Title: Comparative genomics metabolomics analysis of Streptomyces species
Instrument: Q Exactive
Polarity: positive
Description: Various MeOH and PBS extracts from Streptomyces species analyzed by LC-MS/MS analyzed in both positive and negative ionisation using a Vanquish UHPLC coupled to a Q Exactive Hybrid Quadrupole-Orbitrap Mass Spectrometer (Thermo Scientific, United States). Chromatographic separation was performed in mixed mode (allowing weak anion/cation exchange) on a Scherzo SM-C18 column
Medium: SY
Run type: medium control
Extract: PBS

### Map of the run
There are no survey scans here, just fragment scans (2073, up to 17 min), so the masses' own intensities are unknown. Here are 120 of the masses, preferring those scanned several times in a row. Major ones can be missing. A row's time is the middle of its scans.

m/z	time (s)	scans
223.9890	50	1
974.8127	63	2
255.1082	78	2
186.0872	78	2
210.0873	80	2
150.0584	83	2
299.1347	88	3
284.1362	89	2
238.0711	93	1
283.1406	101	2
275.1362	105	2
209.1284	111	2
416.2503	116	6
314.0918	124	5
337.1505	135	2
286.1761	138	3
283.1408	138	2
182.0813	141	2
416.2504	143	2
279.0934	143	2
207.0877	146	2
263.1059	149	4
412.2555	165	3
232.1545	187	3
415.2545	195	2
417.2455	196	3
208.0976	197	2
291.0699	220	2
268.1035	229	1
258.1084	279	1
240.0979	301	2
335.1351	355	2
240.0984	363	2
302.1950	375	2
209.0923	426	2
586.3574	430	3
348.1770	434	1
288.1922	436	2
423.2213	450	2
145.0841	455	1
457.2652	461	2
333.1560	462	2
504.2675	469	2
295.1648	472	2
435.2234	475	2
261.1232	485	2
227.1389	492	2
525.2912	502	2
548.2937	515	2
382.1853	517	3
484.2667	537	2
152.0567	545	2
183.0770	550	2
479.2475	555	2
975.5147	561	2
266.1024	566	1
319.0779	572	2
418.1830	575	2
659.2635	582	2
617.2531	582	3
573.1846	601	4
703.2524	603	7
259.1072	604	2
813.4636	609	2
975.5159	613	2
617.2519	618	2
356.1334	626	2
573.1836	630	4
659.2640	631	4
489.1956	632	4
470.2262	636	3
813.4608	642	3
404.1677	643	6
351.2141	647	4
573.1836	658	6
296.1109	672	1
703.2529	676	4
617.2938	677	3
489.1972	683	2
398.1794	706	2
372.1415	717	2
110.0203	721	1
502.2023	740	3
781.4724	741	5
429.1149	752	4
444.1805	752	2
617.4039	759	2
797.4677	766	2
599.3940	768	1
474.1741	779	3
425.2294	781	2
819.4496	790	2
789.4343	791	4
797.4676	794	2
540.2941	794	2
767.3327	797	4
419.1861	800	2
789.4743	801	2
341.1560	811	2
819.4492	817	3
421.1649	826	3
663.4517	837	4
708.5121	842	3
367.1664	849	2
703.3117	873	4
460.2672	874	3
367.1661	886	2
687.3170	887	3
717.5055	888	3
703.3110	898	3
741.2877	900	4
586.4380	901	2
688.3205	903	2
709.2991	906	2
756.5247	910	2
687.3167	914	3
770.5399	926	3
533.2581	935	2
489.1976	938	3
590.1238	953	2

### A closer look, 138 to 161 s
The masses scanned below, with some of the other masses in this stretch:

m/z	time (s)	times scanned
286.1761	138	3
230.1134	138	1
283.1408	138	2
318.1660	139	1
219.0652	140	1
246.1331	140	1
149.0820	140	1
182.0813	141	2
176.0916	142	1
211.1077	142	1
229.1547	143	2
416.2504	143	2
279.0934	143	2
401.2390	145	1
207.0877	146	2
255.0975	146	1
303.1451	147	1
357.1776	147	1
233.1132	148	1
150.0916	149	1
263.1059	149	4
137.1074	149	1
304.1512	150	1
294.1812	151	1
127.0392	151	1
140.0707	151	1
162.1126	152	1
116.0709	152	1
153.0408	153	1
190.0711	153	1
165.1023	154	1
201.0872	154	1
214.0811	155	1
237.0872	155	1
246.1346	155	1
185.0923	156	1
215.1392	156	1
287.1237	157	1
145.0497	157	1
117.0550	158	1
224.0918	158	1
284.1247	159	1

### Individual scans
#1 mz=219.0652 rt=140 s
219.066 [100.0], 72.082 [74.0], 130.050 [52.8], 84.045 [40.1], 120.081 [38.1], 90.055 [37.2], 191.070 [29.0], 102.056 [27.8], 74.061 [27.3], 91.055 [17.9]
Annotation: Neutral losses: CO to 191.070. By mass alone: 91.055 C7H7+, 90.055 C3H8NO2+, 84.045 C4H6NO+, 74.061 C3H8NO+, 72.082 C4H10N+.

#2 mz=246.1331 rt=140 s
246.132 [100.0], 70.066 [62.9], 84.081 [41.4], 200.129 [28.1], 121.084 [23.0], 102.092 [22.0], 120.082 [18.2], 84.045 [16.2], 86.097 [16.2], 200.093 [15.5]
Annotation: Neutral losses: CH2O2 to 200.129, C6H10O5 to 84.081. By mass alone: 120.082 C8H10N+, 102.092 C5H12NO+, 84.081 C5H10N+.

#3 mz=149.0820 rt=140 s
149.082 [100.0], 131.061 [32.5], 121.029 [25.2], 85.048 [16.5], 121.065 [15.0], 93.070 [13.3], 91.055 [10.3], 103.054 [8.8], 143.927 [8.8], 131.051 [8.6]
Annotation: By mass alone: 121.065 C8H9O+, 103.054 C8H7+.

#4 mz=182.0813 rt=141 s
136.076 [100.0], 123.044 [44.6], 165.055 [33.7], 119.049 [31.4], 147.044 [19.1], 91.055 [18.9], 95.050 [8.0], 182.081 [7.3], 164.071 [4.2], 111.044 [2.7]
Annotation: C9H11NO3, seen as [M+H]+. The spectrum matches Tyrosine, NC(Cc1ccc(O)cc1)C(=O)O (MSI level 2).
Assigned peaks: 91.055: C7H7+ (C2H5NO3 lost); 95.050: C6H7O+ (C3H5NO2 lost); 119.049: C8H7O+ (CH5NO2 lost); 123.044: C7H7O2+ (C2H5NO lost); 136.076: C8H10NO+ (CH2O2 lost); 147.044: C9H7O2+ (H2O + NH3 lost); 165.055: C9H9O3+ (NH3 lost); 182.081: C9H12NO3+ precursor

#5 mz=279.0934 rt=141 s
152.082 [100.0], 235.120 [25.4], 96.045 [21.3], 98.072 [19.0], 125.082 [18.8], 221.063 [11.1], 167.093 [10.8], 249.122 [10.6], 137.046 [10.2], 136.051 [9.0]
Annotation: Formula candidates: C8H15N4O7+, score 0.27. By mass alone: 167.093 C7H11N4O+, 96.045 C5H6NO+.

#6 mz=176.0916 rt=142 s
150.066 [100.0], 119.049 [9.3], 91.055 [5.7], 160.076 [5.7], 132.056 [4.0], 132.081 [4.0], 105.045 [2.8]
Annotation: Tentative composition C7H14NO4+. This scan alone may not settle the call. Some main peaks are unassigned, so the spectrum may be mixed.

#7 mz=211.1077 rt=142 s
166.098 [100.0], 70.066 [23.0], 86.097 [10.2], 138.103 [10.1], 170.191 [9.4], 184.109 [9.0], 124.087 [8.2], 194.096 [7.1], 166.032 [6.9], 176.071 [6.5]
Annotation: Tentative composition C10H15N2O3+.

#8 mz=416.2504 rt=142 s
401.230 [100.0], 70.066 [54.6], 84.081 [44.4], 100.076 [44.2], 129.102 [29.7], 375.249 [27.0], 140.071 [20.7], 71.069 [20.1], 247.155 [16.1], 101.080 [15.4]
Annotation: Tentative composition C18H34N5O6+. Confidence 0.72.
Assigned peaks: 70.066: C4H8N+; 84.081: C5H10N+; 100.076: C5H10NO+; 129.102: C6H13N2O+; 140.071: C7H10NO2+; 247.155: C12H23O5+

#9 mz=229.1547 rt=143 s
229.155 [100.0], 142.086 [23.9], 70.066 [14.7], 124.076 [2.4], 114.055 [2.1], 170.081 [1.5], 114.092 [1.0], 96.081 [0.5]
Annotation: [M]+ of C11H21N2O3; a weak lead is Tmap, CC(C(=O)N1CCCC1C(=O)[O-])[N+](C)(C)C or something close to it. Confidence 0.51. Likely class: Carboxylic acids and derivatives.
Candidates for C11H20N2O3 [M]+, with the chance of each: 40% Tmap, CC(C(=O)N1CCCC1C(=O)[O-])[N+](C)(C)C; 60% other
Assigned peaks: 70.066: C4H8N+; 114.055: C5H8NO2+; 114.092: C6H12NO+; 124.076: C7H10NO+; 142.086: C7H12NO2+ (C4H9NO lost); 170.081: C8H12NO3+ (C3H9N lost); 229.155: C11H21N2O3+ precursor

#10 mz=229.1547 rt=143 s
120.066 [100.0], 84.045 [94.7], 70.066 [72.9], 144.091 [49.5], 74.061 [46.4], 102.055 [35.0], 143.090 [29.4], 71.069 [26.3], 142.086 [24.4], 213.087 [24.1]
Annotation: C11H21N2O3+; most likely C11H20N2O3 as [M+H]+. No structure assigned. Confidence 0.78.
Assigned peaks: 70.066: C4H8N+; 74.061: C3H8NO+; 84.045: C4H6NO+; 102.055: C4H8NO2+; 120.066: C4H10NO3+; 142.086: C7H12NO2+ (C4H9NO lost)

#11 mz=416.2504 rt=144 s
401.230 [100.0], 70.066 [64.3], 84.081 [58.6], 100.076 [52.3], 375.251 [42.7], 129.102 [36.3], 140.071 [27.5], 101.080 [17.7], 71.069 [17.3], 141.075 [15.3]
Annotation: Tentative composition C18H34N5O6+. This scan alone may not settle the call. Confidence 0.88.
Assigned peaks: 70.066: C4H8N+; 84.081: C5H10N+; 100.076: C5H10NO+; 129.102: C6H13N2O+; 140.071: C7H10NO2+

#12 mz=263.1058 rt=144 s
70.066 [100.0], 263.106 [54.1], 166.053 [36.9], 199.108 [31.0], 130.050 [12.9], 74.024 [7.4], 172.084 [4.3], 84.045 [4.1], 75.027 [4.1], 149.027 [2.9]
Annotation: C10H19N2O4S+; most likely C10H18N2O4S as [M+H]+. No structure assigned. Confidence 0.99.
Candidates for C10H18N2O4S [M+H]+, with the chance of each: 21% CS(=O)CCC(NC(=O)C1CCCN1)C(=O)O (in silico); 79% other
Assigned peaks: 70.066: C4H8N+; 74.024: C2H4NO2+; 75.027: C3H7S+; 84.045: C4H6NO+; 130.050: C5H8NO3+; 166.053: C5H12NO3S+ (C5H7NO lost); 199.108: C9H15N2O3+ (CH4OS lost); 263.106: C10H19N2O4S+ precursor

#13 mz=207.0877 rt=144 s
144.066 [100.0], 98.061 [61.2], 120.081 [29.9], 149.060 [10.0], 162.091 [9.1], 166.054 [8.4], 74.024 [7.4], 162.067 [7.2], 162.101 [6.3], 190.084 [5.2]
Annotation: By mass alone: 144.066 C6H10NO3+, 98.061 C5H8NO+.

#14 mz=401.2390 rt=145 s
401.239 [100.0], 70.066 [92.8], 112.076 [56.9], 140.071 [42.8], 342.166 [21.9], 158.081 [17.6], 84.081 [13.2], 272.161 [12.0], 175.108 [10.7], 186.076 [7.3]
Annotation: Tentative composition C18H33N4O6+. Confidence 0.77.
Assigned peaks: 70.066: C4H8N+; 84.081: C5H10N+; 112.076: C6H10NO+; 140.071: C7H10NO2+; 158.081: C7H12NO3+; 175.108: C7H15N2O3+; 186.076: C8H12NO4+; 272.161: C12H22N3O4+; 342.166: C15H24N3O6+ (C3H9N lost); 401.239: C18H33N4O6+ precursor

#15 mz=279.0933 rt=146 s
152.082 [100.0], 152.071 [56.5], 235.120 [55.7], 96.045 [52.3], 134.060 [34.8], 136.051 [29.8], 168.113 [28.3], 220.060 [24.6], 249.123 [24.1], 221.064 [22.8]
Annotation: By mass alone: 152.082 C7H10N3O+, 152.071 C8H10NO2+, 96.045 C5H6NO+.

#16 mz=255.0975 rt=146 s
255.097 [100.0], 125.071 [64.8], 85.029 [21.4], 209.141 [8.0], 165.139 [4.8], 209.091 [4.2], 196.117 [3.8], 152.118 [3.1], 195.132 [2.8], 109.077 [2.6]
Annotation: Tentative composition C11H15N2O5+. Confidence 0.63.
Assigned peaks: 85.029: C4H5O2+; 109.077: C6H9N2+; 125.071: C6H9N2O+; 255.097: C11H15N2O5+ precursor

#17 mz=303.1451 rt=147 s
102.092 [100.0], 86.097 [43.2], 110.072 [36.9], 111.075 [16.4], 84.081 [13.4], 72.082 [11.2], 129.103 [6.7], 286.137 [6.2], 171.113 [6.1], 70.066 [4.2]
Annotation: Formula candidates: C15H19N4O3+, score 0.68. The first would be C15H18N4O3 as [M+H]+. If C15H19N4O3+: assigned product ions: 171.113 C8H15N2O2+, 129.103 C6H13N2O+, 110.072 C5H8N3+, 102.092 C5H12NO+, 86.097 C5H12N+, 84.081 C5H10N+, 72.082 C4H10N+, 70.066 C4H8N+.

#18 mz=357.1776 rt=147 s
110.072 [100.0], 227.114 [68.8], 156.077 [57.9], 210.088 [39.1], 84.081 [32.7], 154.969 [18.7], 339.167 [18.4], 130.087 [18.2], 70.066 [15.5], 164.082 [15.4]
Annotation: Tentative composition C15H25N4O6+. Confidence 0.53.
Assigned peaks: 70.066: C4H8N+; 84.081: C5H10N+; 110.072: C5H8N3+; 130.087: C6H12NO2+; 156.077: C6H10N3O2+; 164.082: C8H10N3O+; 210.088: C9H12N3O3+; 227.114: C9H15N4O3+; 339.167: C15H23N4O5+ (H2O lost)

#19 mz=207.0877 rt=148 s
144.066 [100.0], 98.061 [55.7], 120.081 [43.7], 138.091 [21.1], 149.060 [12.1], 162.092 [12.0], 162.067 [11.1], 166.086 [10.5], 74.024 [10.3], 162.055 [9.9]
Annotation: Neutral losses: CH3NO to 162.067. By mass alone: 144.066 C6H10NO3+, 138.091 C8H12NO+, 98.061 C5H8NO+, 74.024 C2H4NO2+.

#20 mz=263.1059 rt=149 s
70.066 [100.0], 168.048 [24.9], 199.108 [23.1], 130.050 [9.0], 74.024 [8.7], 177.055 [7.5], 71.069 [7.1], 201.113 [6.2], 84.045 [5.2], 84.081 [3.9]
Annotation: C10H19N2O4S+; most likely C10H18N2O4S as [M+H]+. No structure assigned. Confidence 0.94. Likely class: Carboxylic acids and derivatives.
Candidates for C10H18N2O4S [M+H]+, with the chance of each: 21% CS(=O)CCC(NC(=O)C1CCCN1)C(=O)O (in silico); 79% other
Assigned peaks: 70.066: C4H8N+; 74.024: C2H4NO2+; 84.045: C4H6NO+; 130.050: C5H8NO3+; 168.048: C8H10NOS+; 199.108: C9H15N2O3+ (CH4OS lost)

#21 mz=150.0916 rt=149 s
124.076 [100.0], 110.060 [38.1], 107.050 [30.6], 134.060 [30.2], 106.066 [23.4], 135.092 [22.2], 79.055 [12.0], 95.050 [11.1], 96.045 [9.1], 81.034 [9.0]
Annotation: Ion formula C9H12NO+; adduct and structure open. Confidence 0.98.
Assigned peaks: 79.055: C6H7+ (C3H5NO lost); 81.034: C5H5O+ (C4H7N lost); 95.050: C6H7O+ (C3H5N lost); 96.045: C5H6NO+ (C4H6 lost); 106.066: C7H8N+ (C2H4O lost); 107.050: C7H7O+ (C2H5N lost); 110.060: C6H8NO+ (C3H4 lost); 124.076: C7H10NO+ (C2H2 lost); 134.060: C8H8NO+ (CH4 lost)

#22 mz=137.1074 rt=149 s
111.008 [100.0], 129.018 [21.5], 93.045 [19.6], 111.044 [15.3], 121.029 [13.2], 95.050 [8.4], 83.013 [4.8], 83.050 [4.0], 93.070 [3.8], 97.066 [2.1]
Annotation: Tentative composition C8H13N2+. This scan alone may not settle the call. Some main peaks are unassigned, so the spectrum may be mixed.

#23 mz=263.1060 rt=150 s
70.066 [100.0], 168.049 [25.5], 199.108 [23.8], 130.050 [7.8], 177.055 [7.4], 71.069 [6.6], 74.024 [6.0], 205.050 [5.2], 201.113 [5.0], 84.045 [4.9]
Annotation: C10H19N2O4S+; most likely C10H18N2O4S as [M+H]+. No structure assigned. Confidence 0.92.
Candidates for C10H18N2O4S [M+H]+, with the chance of each: 21% CS(=O)CCC(NC(=O)C1CCCN1)C(=O)O (in silico); 79% other
Assigned peaks: 70.066: C4H8N+; 74.024: C2H4NO2+; 84.045: C4H6NO+; 130.050: C5H8NO3+; 168.049: C8H10NOS+; 199.108: C9H15N2O3+ (CH4OS lost)

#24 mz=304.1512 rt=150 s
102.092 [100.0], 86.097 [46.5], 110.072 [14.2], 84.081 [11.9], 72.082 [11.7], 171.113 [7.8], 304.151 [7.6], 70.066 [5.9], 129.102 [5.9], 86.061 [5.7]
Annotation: C12H22N3O6+; most likely C12H21N3O6 as [M+H]+. No structure assigned. This scan alone may not settle the call. Confidence 0.81.
Assigned peaks: 70.066: C4H8N+; 72.082: C4H10N+; 84.081: C5H10N+; 86.061: C4H8NO+; 86.097: C5H12N+; 102.092: C5H12NO+; 110.072: C5H8N3+; 129.102: C6H13N2O+; 171.113: C8H15N2O2+; 304.151: C12H22N3O6+ precursor

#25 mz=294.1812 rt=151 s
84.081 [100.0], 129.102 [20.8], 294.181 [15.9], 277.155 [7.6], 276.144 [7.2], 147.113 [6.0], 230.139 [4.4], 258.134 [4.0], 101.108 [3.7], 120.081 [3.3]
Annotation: [M+H]+ of C15H23N3O3; a weak lead is Lysylphenylalanine, NCCCCC(N)C(=O)NC(Cc1ccccc1)C(=O)O or something close to it. Confidence 0.58.
Assigned peaks: 84.081: C5H10N+; 129.102: C6H13N2O+; 147.113: C6H15N2O2+; 277.155: C15H21N2O3+ (NH3 lost); 294.181: C15H24N3O3+ precursor

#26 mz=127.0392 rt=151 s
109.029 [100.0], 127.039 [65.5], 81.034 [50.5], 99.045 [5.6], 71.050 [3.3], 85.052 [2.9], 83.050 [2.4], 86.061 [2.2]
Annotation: Ion formula C6H7O3+; adduct and structure open. Confidence 1.00.
Assigned peaks: 81.034: C5H5O+ (CH2O2 lost); 99.045: C5H7O2+ (CO lost); 109.029: C6H5O2+ (H2O lost); 127.039: C6H7O3+ precursor

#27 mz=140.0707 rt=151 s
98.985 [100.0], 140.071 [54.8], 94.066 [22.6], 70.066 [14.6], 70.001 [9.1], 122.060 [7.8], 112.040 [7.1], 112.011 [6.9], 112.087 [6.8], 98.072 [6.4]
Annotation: Ion formula C7H10NO2+; adduct and structure open.

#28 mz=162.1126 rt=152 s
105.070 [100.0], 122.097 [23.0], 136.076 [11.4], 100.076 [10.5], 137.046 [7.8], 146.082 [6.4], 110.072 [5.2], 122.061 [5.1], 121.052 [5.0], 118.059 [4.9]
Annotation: Tentative composition C7H16NO3+. This scan alone may not settle the call. Some main peaks are unassigned, so the spectrum may be mixed.

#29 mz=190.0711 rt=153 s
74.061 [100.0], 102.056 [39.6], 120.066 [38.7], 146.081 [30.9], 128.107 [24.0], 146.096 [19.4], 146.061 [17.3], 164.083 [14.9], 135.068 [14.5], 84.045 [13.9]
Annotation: Ion formula C7H12NO5+; adduct and structure open. Confidence 1.00. Likely class: Carboxylic acids and derivatives.
Assigned peaks: 74.061: C3H8NO+; 84.045: C4H6NO+; 102.056: C4H8NO2+ (C3H4O3 lost); 120.066: C4H10NO3+ (C3H2O2 lost); 146.081: C6H12NO3+ (CO2 lost)

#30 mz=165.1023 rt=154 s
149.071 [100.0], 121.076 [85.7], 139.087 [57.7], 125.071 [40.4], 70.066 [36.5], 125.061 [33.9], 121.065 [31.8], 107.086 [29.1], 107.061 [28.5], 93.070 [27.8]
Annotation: Tentative composition C9H13N2O+. Confidence 0.78.
Assigned peaks: 70.066: C4H8N+ (C5H5NO lost); 93.070: C7H9+ (C2H4N2O lost); 107.061: C6H7N2+ (C3H6O lost); 107.086: C8H11+ (CH2N2O lost); 121.065: C8H9O+ (CH4N2 lost); 121.076: C7H9N2+ (C2H4O lost); 125.071: C6H9N2O+ (C3H4 lost); 139.087: C7H11N2O+ (C2H2 lost); 149.071: C8H9N2O+ (CH4 lost)

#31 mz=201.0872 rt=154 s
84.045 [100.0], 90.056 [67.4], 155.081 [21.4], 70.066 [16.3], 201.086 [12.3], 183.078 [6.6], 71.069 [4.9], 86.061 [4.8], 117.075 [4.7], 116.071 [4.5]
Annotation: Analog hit: Pyroglutamylglycine | O=C(O)CNC(=O)C1CCC(=O)N1 | [M+H]+ | delta +14.0157 | +CH2. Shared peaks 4, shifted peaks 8. So [M+H]+ of C8H12N2O4. The formula is firmer than the structure.
Assigned peaks: 70.066: C4H8N+; 84.045: C4H6NO+; 90.056: C3H8NO2+; 155.081: C7H11N2O2+ (CH2O2 lost); 183.078: C8H11N2O3+ (H2O lost); 201.086: C8H13N2O4+ precursor

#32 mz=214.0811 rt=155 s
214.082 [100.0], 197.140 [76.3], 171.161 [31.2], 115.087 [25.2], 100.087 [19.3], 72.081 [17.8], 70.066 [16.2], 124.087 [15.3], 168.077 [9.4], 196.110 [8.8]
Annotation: Neutral losses: CH2O2 to 168.077. By mass alone: 168.077 C7H10N3O2+, 124.087 C6H10N3+, 115.087 C5H11N2O+, 100.087 C4H10N3+, 72.081 C4H10N+, 70.066 C4H8N+.

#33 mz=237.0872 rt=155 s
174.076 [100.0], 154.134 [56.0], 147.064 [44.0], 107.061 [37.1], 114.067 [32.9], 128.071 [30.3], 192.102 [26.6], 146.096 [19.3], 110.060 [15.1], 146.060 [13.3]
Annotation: Tentative composition C11H13N2O4+.

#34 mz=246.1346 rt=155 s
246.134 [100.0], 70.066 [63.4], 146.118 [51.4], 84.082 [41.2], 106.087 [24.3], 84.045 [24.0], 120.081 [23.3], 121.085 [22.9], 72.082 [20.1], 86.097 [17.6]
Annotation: Neutral losses: C6H10O5 to 84.082. By mass alone: 146.118 C7H16NO2+, 106.087 C4H12NO2+, 86.097 C5H12N+, 84.082 C5H10N+, 84.045 C4H6NO+, 70.066 C4H8N+.

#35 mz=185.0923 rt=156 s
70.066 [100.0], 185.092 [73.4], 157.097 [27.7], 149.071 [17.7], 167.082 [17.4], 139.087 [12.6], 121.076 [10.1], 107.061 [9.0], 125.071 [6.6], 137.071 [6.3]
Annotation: [M+H]+ of C8H12N2O3; a weak lead is O=C1NC(CO)C(=O)N2CCCC12 or something close to it. Confidence 0.55.
Assigned peaks: 70.066: C4H8N+; 107.061: C6H7N2+ (C2H6O3 lost); 121.076: C7H9N2+ (CH2O2 + H2O lost); 125.071: C6H9N2O+ (C2H4O2 lost); 137.071: C7H9N2O+ (CH4O2 lost); 139.087: C7H11N2O+ (CH2O2 lost); 149.071: C8H9N2O+ (2 H2O lost); 157.097: C7H13N2O2+ (CO lost); 167.082: C8H11N2O2+ (H2O lost); 185.092: C8H13N2O3+ precursor

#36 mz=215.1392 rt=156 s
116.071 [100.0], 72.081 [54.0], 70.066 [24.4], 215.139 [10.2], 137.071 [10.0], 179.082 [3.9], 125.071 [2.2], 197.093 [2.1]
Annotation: C10H19N2O3+; most likely C10H18N2O3 as [M+H]+. No structure assigned. Confidence 0.99.
Assigned peaks: 70.066: C4H8N+; 72.081: C4H10N+; 116.071: C5H10NO2+ (C5H9NO lost); 137.071: C7H9N2O+; 215.139: C10H19N2O3+ precursor

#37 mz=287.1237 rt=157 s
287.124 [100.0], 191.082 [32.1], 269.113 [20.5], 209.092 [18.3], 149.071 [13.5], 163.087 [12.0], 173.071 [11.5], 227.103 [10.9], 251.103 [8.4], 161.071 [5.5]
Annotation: Ion formula C12H19N2O6+; adduct and structure open. Confidence 1.00.
Assigned peaks: 149.071: C8H9N2O+; 161.071: C9H9N2O+; 163.087: C9H11N2O+; 173.071: C10H9N2O+; 191.082: C10H11N2O2+; 209.092: C10H13N2O3+ (C2H6O3 lost); 227.103: C10H15N2O4+ (C2H4O2 lost); 251.103: C12H15N2O4+ (2 H2O lost); 269.113: C12H17N2O5+ (H2O lost); 287.124: C12H19N2O6+ precursor

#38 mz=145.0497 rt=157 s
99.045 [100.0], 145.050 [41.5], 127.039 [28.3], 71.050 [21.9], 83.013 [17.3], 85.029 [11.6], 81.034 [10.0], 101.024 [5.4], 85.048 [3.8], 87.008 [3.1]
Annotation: Ion formula C6H9O4+; adduct and structure open. Confidence 1.00.
Assigned peaks: 71.050: C4H7O+ (C2H2O3 lost); 81.034: C5H5O+ (CH2O2 + H2O lost); 83.013: C4H3O2+ (C2H6O2 lost); 85.029: C4H5O2+ (C2H4O2 lost); 99.045: C5H7O2+ (CH2O2 lost); 101.024: C4H5O3+ (C2H4O lost); 127.039: C6H7O3+ (H2O lost); 145.050: C6H9O4+ precursor

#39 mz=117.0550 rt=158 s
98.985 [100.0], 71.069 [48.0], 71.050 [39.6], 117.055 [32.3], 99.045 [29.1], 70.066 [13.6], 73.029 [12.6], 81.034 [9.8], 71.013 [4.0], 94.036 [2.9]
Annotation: Neutral losses: H2O to 99.045, CH2O2 to 71.050. By mass alone: 99.045 C5H7O2+, 73.029 C3H5O2+, 71.050 C4H7O+.

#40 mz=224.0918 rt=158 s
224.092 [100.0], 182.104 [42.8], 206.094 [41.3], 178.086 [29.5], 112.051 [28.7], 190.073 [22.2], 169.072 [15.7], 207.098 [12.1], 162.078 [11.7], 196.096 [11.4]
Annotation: Tentative composition C11H14NO4+.

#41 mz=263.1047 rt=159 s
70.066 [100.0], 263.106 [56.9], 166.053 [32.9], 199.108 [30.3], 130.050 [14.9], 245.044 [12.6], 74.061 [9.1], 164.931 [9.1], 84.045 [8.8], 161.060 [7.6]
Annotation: C10H19N2O4S+; most likely C10H18N2O4S as [M+H]+. No structure assigned. Confidence 0.84. Likely class: Carboxylic acids and derivatives. This scan alone may not settle the call.
Candidates for C10H18N2O4S [M+H]+, with the chance of each: 17% CS(=O)CCC(NC(=O)C1CCCN1)C(=O)O (in silico); 83% other
Assigned peaks: 70.066: C4H8N+; 74.061: C3H8NO+; 84.045: C4H6NO+; 130.050: C5H8NO3+; 161.060: C10H9O2+; 166.053: C5H12NO3S+ (C5H7NO lost); 199.108: C9H15N2O3+ (CH4OS lost); 263.106: C10H19N2O4S+ precursor

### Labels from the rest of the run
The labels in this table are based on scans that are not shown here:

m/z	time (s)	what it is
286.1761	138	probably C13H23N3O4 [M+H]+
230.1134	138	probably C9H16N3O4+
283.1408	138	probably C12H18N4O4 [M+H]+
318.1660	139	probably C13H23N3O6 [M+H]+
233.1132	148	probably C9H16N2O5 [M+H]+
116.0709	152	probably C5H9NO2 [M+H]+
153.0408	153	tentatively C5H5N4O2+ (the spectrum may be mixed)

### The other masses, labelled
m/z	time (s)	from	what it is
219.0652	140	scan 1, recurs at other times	unlabelled (perhaps background, or a peak's tail)
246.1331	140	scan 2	unlabelled
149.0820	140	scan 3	unlabelled
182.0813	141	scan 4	putatively Tyrosine, C9H11NO3 [M+H]+
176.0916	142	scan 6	tentatively C7H14NO4+ (the spectrum may be mixed)
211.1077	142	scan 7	tentatively C10H15N2O3+
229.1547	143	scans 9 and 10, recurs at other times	tentatively Tmap or an isomer, C11H21N2O3 [M]+ (perhaps background, or a peak's tail)
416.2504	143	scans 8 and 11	tentatively C18H34N5O6+
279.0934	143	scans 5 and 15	unlabelled
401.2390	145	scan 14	tentatively C18H33N4O6+
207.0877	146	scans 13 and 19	unlabelled
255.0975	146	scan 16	tentatively C11H15N2O5+
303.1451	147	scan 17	unlabelled
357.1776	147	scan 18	tentatively C15H25N4O6+
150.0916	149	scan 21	C9H12NO+
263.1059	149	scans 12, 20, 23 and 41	probably C10H18N2O4S [M+H]+
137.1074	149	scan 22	tentatively C8H13N2+ (the spectrum may be mixed)
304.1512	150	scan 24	probably C12H21N3O6 [M+H]+
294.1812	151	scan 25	tentatively Lysylphenylalanine or an isomer, C15H23N3O3 [M+H]+
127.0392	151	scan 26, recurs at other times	C6H7O3+ (perhaps background, or a peak's tail)
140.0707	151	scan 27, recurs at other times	probably C7H10NO2+ (perhaps background, or a peak's tail)
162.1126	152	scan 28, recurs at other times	tentatively C7H16NO3+ (the spectrum may be mixed) (perhaps background, or a peak's tail)
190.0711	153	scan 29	C7H12NO5+
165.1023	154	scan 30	tentatively C9H13N2O+
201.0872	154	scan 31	probably C8H12N2O4 [M+H]+
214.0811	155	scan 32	unlabelled
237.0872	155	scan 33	tentatively C11H13N2O4+
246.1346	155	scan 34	unlabelled
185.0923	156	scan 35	tentatively O=C1NC(CO)C(=O)N2CCCC12 or an isomer, C8H12N2O3 [M+H]+
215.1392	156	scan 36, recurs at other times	probably C10H18N2O3 [M+H]+ (perhaps background, or a peak's tail)
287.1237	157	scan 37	C12H19N2O6+
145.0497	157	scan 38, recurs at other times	C6H9O4+ (perhaps background, or a peak's tail)
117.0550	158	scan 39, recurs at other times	unlabelled (perhaps background, or a peak's tail)
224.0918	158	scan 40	tentatively C11H14NO4+
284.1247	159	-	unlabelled